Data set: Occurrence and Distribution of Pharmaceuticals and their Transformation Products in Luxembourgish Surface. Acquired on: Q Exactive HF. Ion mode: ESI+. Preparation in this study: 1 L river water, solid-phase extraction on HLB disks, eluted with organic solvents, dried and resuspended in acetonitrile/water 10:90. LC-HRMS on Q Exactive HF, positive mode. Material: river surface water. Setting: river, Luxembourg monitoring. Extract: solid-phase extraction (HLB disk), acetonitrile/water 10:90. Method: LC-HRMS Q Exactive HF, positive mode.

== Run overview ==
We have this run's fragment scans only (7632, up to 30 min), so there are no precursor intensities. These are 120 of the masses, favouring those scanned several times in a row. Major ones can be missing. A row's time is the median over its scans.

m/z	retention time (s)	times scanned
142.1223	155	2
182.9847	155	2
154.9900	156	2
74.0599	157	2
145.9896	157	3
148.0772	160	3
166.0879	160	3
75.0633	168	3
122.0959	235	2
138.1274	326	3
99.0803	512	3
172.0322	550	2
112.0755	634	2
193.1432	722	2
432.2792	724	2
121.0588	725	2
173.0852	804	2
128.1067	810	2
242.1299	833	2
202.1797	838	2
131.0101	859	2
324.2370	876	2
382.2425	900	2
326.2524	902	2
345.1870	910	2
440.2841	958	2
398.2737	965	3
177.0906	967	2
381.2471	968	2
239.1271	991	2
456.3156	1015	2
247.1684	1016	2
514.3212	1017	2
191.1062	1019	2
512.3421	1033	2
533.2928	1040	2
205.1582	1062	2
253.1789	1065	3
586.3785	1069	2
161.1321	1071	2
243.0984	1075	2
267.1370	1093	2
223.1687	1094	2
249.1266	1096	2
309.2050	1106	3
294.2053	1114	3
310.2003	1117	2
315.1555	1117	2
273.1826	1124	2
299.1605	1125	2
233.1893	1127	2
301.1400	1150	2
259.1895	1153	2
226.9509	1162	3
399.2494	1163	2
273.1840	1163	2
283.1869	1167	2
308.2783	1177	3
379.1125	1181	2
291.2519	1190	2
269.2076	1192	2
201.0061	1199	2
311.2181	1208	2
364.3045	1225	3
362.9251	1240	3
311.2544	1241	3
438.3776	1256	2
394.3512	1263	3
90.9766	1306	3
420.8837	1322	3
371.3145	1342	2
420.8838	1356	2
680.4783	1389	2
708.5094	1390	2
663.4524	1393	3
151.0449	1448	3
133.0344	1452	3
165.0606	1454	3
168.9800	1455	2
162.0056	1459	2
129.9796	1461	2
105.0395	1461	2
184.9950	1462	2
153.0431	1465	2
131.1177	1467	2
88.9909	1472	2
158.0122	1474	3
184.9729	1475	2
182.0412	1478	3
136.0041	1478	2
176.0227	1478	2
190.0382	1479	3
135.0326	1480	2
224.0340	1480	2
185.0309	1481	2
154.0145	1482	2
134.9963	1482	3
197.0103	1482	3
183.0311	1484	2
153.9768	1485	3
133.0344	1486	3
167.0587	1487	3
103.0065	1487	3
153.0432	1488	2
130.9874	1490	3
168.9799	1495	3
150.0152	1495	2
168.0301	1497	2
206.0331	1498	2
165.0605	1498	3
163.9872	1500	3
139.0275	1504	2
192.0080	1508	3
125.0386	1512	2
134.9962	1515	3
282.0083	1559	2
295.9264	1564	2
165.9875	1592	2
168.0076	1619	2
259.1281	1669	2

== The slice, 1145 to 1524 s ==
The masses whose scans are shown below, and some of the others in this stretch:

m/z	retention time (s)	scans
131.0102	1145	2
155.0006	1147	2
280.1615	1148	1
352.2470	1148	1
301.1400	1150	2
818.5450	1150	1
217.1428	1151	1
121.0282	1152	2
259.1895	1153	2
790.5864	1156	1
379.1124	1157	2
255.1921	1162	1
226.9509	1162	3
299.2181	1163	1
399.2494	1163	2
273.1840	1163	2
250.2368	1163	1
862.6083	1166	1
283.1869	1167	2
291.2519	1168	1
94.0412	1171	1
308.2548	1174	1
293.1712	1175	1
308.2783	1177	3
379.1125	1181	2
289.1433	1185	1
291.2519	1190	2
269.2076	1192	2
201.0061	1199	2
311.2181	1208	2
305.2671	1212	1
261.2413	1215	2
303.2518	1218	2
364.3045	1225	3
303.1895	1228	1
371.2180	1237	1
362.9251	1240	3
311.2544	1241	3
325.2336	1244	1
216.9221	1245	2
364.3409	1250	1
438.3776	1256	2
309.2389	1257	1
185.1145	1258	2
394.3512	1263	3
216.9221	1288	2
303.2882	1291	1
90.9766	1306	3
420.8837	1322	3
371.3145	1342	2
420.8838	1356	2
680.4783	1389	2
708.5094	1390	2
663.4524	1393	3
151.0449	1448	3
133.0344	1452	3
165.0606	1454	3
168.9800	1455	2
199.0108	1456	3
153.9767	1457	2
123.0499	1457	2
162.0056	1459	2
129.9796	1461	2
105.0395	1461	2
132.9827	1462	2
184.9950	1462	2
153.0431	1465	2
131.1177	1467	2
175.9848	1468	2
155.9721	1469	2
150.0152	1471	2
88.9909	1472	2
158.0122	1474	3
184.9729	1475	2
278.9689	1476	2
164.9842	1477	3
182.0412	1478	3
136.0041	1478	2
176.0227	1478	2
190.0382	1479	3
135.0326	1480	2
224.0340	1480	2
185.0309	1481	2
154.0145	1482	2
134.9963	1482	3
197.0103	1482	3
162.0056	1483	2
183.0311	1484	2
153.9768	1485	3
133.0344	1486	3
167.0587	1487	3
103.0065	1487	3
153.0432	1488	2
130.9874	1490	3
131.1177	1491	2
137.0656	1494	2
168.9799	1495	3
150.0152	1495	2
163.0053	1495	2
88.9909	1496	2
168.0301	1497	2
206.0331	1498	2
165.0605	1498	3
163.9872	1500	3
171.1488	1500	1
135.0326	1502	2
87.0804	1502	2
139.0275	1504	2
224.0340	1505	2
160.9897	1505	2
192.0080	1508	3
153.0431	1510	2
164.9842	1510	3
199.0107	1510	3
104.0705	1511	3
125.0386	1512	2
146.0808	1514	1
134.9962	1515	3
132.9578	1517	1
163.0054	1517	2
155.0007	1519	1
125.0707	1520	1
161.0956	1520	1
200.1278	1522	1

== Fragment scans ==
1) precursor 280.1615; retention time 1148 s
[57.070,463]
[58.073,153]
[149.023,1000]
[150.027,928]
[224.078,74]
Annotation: Tentatively 2-O-butan-2-yl 1-O-butyl benzene-1,2-dicarboxylate, CCCCOC(=O)c1ccccc1C(=O)OC(C)CC or a related isomer (C16H22O4, [M+H]+). What was isolated is the M+1 isotope of that ion.

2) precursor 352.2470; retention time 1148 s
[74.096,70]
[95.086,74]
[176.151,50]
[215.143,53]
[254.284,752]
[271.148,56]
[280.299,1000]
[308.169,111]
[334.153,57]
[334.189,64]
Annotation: Small ions: 95.086 C7H11+, 74.096 C4H12N+.

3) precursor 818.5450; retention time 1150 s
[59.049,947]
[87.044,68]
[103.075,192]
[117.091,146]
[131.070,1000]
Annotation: Tentative composition C39H80NO16+.
Peak assignments:
  131.070 = C6H11O3+
  117.091 = C6H13O2+
  103.075 = C5H11O2+
  87.044 = C4H7O2+
  59.049 = C3H7O+

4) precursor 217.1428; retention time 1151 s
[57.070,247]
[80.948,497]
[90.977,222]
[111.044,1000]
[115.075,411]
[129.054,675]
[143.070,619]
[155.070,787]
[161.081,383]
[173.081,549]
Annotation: Likely formula C11H20O4 ([M+H]+, ion C11H21O4+).
Possible structures for C11H20O4 [M+H]+ (probability):
  6-O-butyl 1-O-methyl hexanedioate, CCCCOC(=O)CCCCC(=O)OC 21%
  none of these 79%
Peak assignments:
  173.081 = C8H13O4+ (loss of C3H8)
  161.081 = C7H13O4+ (loss of C4H8)
  155.070 = C8H11O3+
  143.070 = C7H11O3+ (loss of C4H10O)
  129.054 = C6H9O3+ (loss of C5H12O)
  115.075 = C6H11O2+ (loss of C5H10O2)
  111.044 = C6H7O2+
  57.070 = C4H9+ (loss of C7H12O4)

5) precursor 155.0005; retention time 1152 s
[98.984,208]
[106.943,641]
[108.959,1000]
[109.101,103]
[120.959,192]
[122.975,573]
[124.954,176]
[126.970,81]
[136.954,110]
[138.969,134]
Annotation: Neutral losses: CH4O to 122.975, C2H6O to 108.959.

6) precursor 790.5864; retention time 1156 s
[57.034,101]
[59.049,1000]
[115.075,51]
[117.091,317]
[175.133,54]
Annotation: Likely CC(O)COC(C)COC(C)COC(C)COC(C)COC(C)COC(C)COC(C)COC(C)COC(C)COC(C)COC(C)COC(C)CO (C39H80O14, [M+NH4]+). Class: Organooxygen compounds.
Possible structures for C39H80O14 [M+NH4]+ (probability):
  CC(O)COC(C)COC(C)COC(C)COC(C)COC(C)COC(C)COC(C)COC(C)COC(C)COC(C)COC(C)COC(C)CO 77%
  none of these 23%
Peak assignments:
  175.133 = C9H19O3+
  117.091 = C6H13O2+
  115.075 = C6H11O2+
  59.049 = C3H7O+
  57.034 = C3H5O+

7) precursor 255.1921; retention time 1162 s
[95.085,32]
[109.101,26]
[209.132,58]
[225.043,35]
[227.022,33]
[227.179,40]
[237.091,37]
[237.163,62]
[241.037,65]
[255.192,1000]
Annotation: Ion formula C13H28NaO3+; adduct and structure open. Another ion of the same compound would help confirm this.

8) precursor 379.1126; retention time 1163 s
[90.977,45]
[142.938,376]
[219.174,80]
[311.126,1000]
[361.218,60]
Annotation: Candidate ion formulas, none certain: C17H24KO7+, score 0.13.

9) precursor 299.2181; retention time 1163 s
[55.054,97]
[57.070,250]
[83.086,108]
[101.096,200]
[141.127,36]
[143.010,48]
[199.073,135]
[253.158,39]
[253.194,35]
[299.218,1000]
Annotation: Small ions: 83.086 C6H11+, 57.070 C4H9+, 55.054 C4H7+.

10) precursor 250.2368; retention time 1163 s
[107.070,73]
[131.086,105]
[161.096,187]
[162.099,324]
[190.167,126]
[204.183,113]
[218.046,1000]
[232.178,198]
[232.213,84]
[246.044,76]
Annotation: Tentative composition C13H32NO3+. Another ion of the same compound would help confirm this. Some main peaks are unassigned, so the spectrum may be mixed.

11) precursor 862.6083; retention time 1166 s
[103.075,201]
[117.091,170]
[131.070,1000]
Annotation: Tentative composition C42H88NO16+.
Possible structures for C42H84O16 [M+NH4]+ (probability):
  CC(O)COC(C)COC(C)COC(C)COC(C)COC(C)COC(C)COC(C)COC(C)COC(C)COC(C)COC(C)COC(C)COC(C)C(=O)O (in silico) 8%
  CC(O)COC(C)COC(C)COC(C)COC(C)COC(C)COC(C)COC(C)COC(C)COC(C)COC(C)COC(C)COC(C)COCCC(=O)O 5%
  none of these 87%
Peak assignments:
  131.070 = C6H11O3+
  117.091 = C6H13O2+
  103.075 = C5H11O2+

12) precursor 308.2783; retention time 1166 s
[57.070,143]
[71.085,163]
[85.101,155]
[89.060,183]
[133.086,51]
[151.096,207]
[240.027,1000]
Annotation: Small ions: 89.060 C4H9O2+, 85.101 C6H13+, 71.085 C5H11+, 57.070 C4H9+. Possible markers: 89.060 (polyethylene glycol unit).

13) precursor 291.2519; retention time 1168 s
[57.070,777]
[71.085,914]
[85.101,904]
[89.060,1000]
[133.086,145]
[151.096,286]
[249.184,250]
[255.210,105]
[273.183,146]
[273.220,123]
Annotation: Tentatively 2-[2-(2-decoxyethoxy)ethoxy]ethanol, CCCCCCCCCCOCCOCCOCCO or a related isomer (C16H34O4, [M+H]+).
Peak assignments:
  151.096 = C6H15O4+ (loss of C10H20)
  85.101 = C6H13+
  71.085 = C5H11+
  57.070 = C4H9+

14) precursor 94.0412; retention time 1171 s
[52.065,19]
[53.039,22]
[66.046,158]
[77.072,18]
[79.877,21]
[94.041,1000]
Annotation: Neutral losses: CO to 66.046. Small ions: 53.039 C4H5+.

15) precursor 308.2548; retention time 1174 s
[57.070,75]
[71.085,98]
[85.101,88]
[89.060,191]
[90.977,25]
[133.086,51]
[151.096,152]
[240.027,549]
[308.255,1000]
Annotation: Small ions: 89.060 C4H9O2+, 85.101 C6H13+, 71.085 C5H11+, 57.070 C4H9+. Possible markers: 89.060 (polyethylene glycol unit).

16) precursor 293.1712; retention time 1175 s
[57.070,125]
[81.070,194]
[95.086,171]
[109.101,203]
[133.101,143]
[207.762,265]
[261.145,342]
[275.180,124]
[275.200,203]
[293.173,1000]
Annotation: Tentative composition C15H26NaO4+. This scan alone may not settle the call.
Peak assignments:
  293.173 = C15H26NaO4+ (precursor)
  261.145 = C14H22NaO3+ (loss of CH4O)
  133.101 = C10H13+
  109.101 = C8H13+ (loss of C7H13NaO4)
  95.086 = C7H11+ (loss of C8H15NaO4)
  81.070 = C6H9+
  57.070 = C4H9+

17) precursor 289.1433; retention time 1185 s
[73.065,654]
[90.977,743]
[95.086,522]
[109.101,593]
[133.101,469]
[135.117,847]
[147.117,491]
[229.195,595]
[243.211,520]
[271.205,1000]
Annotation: Tentative composition C17H21O4+.
Peak assignments:
  147.117 = C11H15+ (loss of C6H6O4)
  135.117 = C10H15+ (loss of C7H6O4)
  133.101 = C10H13+ (loss of C7H8O4)
  109.101 = C8H13+ (loss of C9H8O4)
  95.086 = C7H11+ (loss of C10H10O4)
  73.065 = C4H9O+

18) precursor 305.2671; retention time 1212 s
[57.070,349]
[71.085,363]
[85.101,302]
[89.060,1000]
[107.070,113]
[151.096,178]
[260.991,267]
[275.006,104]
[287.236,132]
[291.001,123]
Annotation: Tentatively 2-[2-(2-undecoxyethoxy)ethoxy]ethanol, CCCCCCCCCCCOCCOCCOCCO or a related isomer (C17H36O4, [M+H]+). Class: Organooxygen compounds.
Peak assignments:
  151.096 = C6H15O4+ (loss of C11H22)
  107.070 = C4H11O3+ (loss of C13H26O)
  85.101 = C6H13+
  71.085 = C5H11+
  57.070 = C4H9+

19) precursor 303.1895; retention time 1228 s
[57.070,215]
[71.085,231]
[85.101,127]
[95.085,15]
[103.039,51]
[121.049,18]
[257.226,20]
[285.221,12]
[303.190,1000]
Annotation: Small ions: 103.039 C4H7O3+, 95.085 C7H11+, 85.101 C6H13+, 71.085 C5H11+, 57.070 C4H9+. Candidate ion formulas, none certain: C14H27N2O5+, score 0.10.

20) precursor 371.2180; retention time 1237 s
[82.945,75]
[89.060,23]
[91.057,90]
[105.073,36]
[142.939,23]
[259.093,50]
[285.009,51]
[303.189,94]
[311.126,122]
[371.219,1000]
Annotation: Tentative composition C21H32NaO4+. This scan alone may not settle the call.

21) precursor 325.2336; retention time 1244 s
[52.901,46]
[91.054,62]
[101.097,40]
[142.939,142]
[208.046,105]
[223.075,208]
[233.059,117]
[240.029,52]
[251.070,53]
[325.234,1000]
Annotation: Tentative composition C17H34NaO4+. Another ion of the same compound would help confirm this.

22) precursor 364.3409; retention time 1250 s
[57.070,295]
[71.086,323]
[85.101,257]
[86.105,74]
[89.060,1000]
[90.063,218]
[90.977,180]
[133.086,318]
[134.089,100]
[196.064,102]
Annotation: Tentatively 2-[2-(2-tetradecoxyethoxy)ethoxy]ethanol, CCCCCCCCCCCCCCOCCOCCOCCO or a related isomer (C20H42O4, [M+NH4]+).
Peak assignments:
  85.101 = C6H13+
  71.086 = C5H11+
  57.070 = C4H9+

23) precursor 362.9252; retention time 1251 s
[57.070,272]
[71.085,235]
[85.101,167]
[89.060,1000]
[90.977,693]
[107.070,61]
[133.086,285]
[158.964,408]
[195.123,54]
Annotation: Reads as salt cluster ion. This scan alone may not settle the call.

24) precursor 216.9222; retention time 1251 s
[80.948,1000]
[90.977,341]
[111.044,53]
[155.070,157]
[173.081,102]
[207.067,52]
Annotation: Probably not a sample metabolite as such: salt cluster ion, C2H2O4ClNa4+.

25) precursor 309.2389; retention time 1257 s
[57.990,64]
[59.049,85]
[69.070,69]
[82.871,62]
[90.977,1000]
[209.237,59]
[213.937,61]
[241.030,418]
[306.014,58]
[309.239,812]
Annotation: Small ions: 69.070 C5H9+, 59.049 C3H7O+.

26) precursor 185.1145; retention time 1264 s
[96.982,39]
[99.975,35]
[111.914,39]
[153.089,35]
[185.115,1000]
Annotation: Tentative composition C8H18NaO3+.

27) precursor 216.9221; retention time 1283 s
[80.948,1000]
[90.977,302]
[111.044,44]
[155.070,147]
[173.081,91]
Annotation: Probably not a sample metabolite as such: salt cluster ion, C2H2O4ClNa4+.

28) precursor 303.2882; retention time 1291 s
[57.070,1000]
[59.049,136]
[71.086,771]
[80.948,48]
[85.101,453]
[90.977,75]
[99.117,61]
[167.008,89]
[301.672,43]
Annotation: Tentatively 1-(1-dodecoxypropan-2-yloxy)propan-2-ol, CCCCCCCCCCCCOCC(C)OCC(C)O or a related isomer (C18H38O3, [M+H]+). Class: Organooxygen compounds.
Peak assignments:
  99.117 = C7H15+
  85.101 = C6H13+
  71.086 = C5H11+
  59.049 = C3H7O+
  57.070 = C4H9+

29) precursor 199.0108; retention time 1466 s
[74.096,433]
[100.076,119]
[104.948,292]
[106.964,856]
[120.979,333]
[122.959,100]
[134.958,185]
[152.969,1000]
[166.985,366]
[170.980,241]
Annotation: Reads as inorganic or metal-containing ion.

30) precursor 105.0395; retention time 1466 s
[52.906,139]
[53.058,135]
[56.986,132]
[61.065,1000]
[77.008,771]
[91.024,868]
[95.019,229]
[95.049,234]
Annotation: Neutral losses: C2H4 to 77.008.

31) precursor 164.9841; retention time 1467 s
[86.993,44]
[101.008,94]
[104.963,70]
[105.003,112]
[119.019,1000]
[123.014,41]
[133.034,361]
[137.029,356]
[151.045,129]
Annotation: Reads as inorganic or metal-containing ion. This scan alone may not settle the call.

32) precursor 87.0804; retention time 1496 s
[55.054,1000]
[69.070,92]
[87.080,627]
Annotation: Likely formula C5H10O ([M+H]+, ion C5H11O+).
Possible structures for C5H10O [M+H]+ (probability):
  Pentanal, CCCCC=O 6%
  2-Pentanone, CCCC(C)=O 5%
  Isovaleraldehyde, CC(C)CC=O 5%
  none of these 84%
Peak assignments:
  87.080 = C5H11O+ (precursor)
  69.070 = C5H9+ (loss of H2O)
  55.054 = C4H7+ (loss of CH4O)

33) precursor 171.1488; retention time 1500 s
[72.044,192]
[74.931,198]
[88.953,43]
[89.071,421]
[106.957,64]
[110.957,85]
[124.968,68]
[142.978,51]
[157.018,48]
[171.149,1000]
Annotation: Likely formula C9H18N2O ([M+H]+, ion C9H19N2O+).
Peak assignments:
  171.149 = C9H19N2O+ (precursor)
  89.071 = C3H9N2O+ (loss of C6H10)
  72.044 = C3H6NO+ (loss of C6H13N)

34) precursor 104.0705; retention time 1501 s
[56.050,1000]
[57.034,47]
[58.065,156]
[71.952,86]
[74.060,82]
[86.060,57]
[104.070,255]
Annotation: Ion formula C4H10NO2+; adduct and structure open.
Peak assignments:
  104.070 = C4H10NO2+ (precursor)
  86.060 = C4H8NO+ (loss of H2O)
  74.060 = C3H8NO+ (loss of CH2O)
  58.065 = C3H8N+ (loss of CH2O2)
  57.034 = C3H5O+ (loss of CH5NO)
  56.050 = C3H6N+ (loss of CH4O2)

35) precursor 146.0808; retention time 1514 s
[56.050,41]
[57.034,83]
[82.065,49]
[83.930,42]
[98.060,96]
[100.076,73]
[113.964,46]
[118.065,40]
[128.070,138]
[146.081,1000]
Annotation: Ion formula C6H12NO3+; adduct and structure open.
Peak assignments:
  146.081 = C6H12NO3+ (precursor)
  128.070 = C6H10NO2+ (loss of H2O)
  100.076 = C5H10NO+ (loss of CH2O2)
  98.060 = C5H8NO+ (loss of CH4O2)
  82.065 = C5H8N+ (loss of CH2O2 + H2O)
  57.034 = C3H5O+ (loss of C3H7NO2)
  56.050 = C3H6N+ (loss of C3H6O3)

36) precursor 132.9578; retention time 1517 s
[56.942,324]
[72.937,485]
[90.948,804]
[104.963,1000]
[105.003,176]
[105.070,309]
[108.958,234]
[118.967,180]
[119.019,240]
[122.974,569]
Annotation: Reads as inorganic or metal-containing ion.

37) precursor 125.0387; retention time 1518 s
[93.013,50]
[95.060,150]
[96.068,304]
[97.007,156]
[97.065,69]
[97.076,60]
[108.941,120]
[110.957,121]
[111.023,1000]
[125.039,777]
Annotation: Neutral losses: C2H4 to 97.007.

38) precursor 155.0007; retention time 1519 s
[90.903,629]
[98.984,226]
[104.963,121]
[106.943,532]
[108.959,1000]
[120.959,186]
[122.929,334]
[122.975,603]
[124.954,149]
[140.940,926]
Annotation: Neutral losses: CH4O to 122.975, C2H6O to 108.959.

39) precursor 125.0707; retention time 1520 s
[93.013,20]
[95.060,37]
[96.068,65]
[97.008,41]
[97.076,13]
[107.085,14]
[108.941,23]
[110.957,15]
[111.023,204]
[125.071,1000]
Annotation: Tentative composition C6H9N2O+.

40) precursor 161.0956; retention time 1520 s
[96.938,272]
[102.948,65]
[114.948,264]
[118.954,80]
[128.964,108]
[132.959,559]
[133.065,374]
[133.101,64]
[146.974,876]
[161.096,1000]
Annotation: Ion formula C11H13O+; adduct and structure open. Some main peaks are unassigned, so the spectrum may be mixed.

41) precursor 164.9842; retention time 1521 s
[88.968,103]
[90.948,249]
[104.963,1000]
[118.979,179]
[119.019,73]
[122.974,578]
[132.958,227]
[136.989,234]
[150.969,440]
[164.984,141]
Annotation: Reads as inorganic or metal-containing ion.

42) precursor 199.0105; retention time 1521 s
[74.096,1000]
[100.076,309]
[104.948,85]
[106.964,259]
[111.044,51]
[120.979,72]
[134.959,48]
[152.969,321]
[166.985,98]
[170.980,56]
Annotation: Reads as inorganic or metal-containing ion.

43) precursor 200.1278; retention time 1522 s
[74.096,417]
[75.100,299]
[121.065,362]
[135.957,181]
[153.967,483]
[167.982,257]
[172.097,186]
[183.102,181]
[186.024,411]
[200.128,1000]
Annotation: Ion formula C10H18NO3+; adduct and structure open. This scan alone may not settle the call.

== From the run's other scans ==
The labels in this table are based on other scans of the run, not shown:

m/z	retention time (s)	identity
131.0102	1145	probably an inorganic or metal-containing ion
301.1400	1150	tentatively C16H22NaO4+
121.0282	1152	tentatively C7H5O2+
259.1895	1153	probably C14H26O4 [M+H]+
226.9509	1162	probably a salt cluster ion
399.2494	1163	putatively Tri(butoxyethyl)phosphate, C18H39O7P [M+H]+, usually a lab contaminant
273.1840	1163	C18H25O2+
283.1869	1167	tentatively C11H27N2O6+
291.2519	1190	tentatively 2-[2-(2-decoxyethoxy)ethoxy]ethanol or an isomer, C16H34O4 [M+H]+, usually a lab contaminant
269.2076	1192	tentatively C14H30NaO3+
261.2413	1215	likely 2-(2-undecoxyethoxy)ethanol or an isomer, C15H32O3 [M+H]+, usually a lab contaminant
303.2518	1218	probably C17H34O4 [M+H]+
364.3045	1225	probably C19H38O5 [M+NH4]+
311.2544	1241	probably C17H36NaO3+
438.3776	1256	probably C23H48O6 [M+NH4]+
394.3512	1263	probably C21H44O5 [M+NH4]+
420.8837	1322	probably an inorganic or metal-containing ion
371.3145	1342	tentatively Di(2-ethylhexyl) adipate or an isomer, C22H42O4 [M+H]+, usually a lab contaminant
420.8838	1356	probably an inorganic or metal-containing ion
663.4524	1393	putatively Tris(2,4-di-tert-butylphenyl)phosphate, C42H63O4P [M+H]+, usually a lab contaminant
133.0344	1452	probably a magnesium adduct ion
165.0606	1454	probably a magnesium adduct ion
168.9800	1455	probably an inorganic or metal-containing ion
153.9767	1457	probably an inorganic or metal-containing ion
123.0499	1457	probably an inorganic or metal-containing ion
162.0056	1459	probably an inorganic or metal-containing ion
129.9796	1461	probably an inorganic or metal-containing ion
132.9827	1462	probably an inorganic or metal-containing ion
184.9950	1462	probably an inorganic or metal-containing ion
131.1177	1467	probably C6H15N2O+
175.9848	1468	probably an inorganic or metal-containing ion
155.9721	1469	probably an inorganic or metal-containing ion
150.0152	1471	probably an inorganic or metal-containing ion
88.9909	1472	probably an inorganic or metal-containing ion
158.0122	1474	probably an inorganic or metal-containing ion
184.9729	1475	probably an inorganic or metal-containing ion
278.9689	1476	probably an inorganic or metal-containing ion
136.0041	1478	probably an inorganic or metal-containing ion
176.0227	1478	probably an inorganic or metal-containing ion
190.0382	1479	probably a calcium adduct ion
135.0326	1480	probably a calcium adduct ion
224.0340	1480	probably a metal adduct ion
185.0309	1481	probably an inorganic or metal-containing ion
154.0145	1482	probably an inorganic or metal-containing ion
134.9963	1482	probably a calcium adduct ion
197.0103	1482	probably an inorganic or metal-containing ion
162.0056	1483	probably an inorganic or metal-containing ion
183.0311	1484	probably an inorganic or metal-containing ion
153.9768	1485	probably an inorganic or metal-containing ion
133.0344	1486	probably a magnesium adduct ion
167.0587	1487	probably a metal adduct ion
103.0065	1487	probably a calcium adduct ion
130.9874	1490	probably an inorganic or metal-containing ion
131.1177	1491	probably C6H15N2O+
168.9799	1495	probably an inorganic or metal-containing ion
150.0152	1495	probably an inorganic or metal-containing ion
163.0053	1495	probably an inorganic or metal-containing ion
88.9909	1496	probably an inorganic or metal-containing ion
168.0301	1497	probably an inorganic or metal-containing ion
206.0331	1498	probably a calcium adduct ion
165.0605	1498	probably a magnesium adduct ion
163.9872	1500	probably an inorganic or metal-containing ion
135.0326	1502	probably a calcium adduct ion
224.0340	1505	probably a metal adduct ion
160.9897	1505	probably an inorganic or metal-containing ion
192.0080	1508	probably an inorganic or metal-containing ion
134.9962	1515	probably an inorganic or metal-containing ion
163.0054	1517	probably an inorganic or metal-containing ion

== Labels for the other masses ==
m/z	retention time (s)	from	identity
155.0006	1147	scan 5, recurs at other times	unknown (perhaps background, or a peak's tail)
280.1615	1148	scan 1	perhaps an isotope peak of C16H23O4+
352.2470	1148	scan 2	unknown
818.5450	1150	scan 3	tentatively C39H80NO16+
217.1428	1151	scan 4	probably C11H20O4 [M+H]+
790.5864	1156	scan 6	likely CC(O)COC(C)COC(C)COC(C)COC(C)COC(C)COC(C)COC(C)COC(C)COC(C)COC(C)COC(C)COC(C)CO, C39H80O14 [M+NH4]+, usually a lab contaminant
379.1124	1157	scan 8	unknown
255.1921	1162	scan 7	probably C13H28NaO3+
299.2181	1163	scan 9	unknown
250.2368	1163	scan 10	tentatively C13H32NO3+ (the spectrum may be mixed)
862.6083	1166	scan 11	tentatively C42H88NO16+
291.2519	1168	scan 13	tentatively 2-[2-(2-decoxyethoxy)ethoxy]ethanol or an isomer, C16H34O4 [M+H]+, usually a lab contaminant
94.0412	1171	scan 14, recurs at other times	unknown (perhaps background, or a peak's tail)
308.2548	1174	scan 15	unknown
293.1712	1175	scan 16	tentatively C15H26NaO4+
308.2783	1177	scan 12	unknown
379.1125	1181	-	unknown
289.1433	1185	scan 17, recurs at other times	tentatively C17H21O4+ (perhaps background, or a peak's tail)
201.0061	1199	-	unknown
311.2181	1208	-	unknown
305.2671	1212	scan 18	tentatively 2-[2-(2-undecoxyethoxy)ethoxy]ethanol or an isomer, C17H36O4 [M+H]+, usually a lab contaminant
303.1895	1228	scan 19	unknown
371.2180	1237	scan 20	tentatively C21H32NaO4+
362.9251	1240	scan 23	probably a salt cluster ion
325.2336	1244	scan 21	tentatively C17H34NaO4+
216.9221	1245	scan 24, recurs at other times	probably a salt cluster ion (perhaps background, or a peak's tail)
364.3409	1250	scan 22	tentatively 2-[2-(2-tetradecoxyethoxy)ethoxy]ethanol or an isomer, C20H42O4 [M+NH4]+, usually a lab contaminant
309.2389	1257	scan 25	unknown
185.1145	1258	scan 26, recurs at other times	tentatively C8H18NaO3+ (perhaps background, or a peak's tail)
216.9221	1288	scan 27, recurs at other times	probably a salt cluster ion (perhaps background, or a peak's tail)
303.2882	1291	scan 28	tentatively 1-(1-dodecoxypropan-2-yloxy)propan-2-ol or an isomer, C18H38O3 [M+H]+, usually a lab contaminant
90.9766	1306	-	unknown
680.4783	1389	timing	probably [M+NH4]+ of the molecule that gives 663.4524 (putatively Tris(2,4-di-tert-butylphenyl)phosphate), usually a lab contaminant
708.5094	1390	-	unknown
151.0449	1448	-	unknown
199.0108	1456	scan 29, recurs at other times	probably an inorganic or metal-containing ion (perhaps background, or a peak's tail)
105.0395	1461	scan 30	unknown
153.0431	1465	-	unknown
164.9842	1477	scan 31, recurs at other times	probably an inorganic or metal-containing ion (perhaps background, or a peak's tail)
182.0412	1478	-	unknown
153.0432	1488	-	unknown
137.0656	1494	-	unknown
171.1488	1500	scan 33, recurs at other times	probably C9H18N2O [M+H]+ (perhaps background, or a peak's tail)
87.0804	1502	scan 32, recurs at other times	probably C5H10O [M+H]+ (perhaps background, or a peak's tail)
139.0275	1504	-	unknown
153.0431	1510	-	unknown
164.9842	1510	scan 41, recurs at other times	probably an inorganic or metal-containing ion (perhaps background, or a peak's tail)
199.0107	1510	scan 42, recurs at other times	probably an inorganic or metal-containing ion (perhaps background, or a peak's tail)
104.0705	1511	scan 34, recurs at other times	C4H10NO2+ (perhaps background, or a peak's tail)
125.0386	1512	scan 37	unknown
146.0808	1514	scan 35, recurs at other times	C6H12NO3+ (perhaps background, or a peak's tail)
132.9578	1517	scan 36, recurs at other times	probably an inorganic or metal-containing ion (perhaps background, or a peak's tail)
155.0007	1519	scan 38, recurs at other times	unknown (perhaps background, or a peak's tail)
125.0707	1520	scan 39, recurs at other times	tentatively C6H9N2O+ (perhaps background, or a peak's tail)
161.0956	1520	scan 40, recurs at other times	probably C11H13O+ (the spectrum may be mixed) (perhaps background, or a peak's tail)
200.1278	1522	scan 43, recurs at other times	probably C10H18NO3+ (perhaps background, or a peak's tail)

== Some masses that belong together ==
- At 1393 s, 2 masses probably come from one molecule, putatively Tris(2,4-di-tert-butylphenyl)phosphate (C42H63O4P), usually a lab contaminant: 663.4524 [M+H]+ and 680.4783 [M+NH4]+.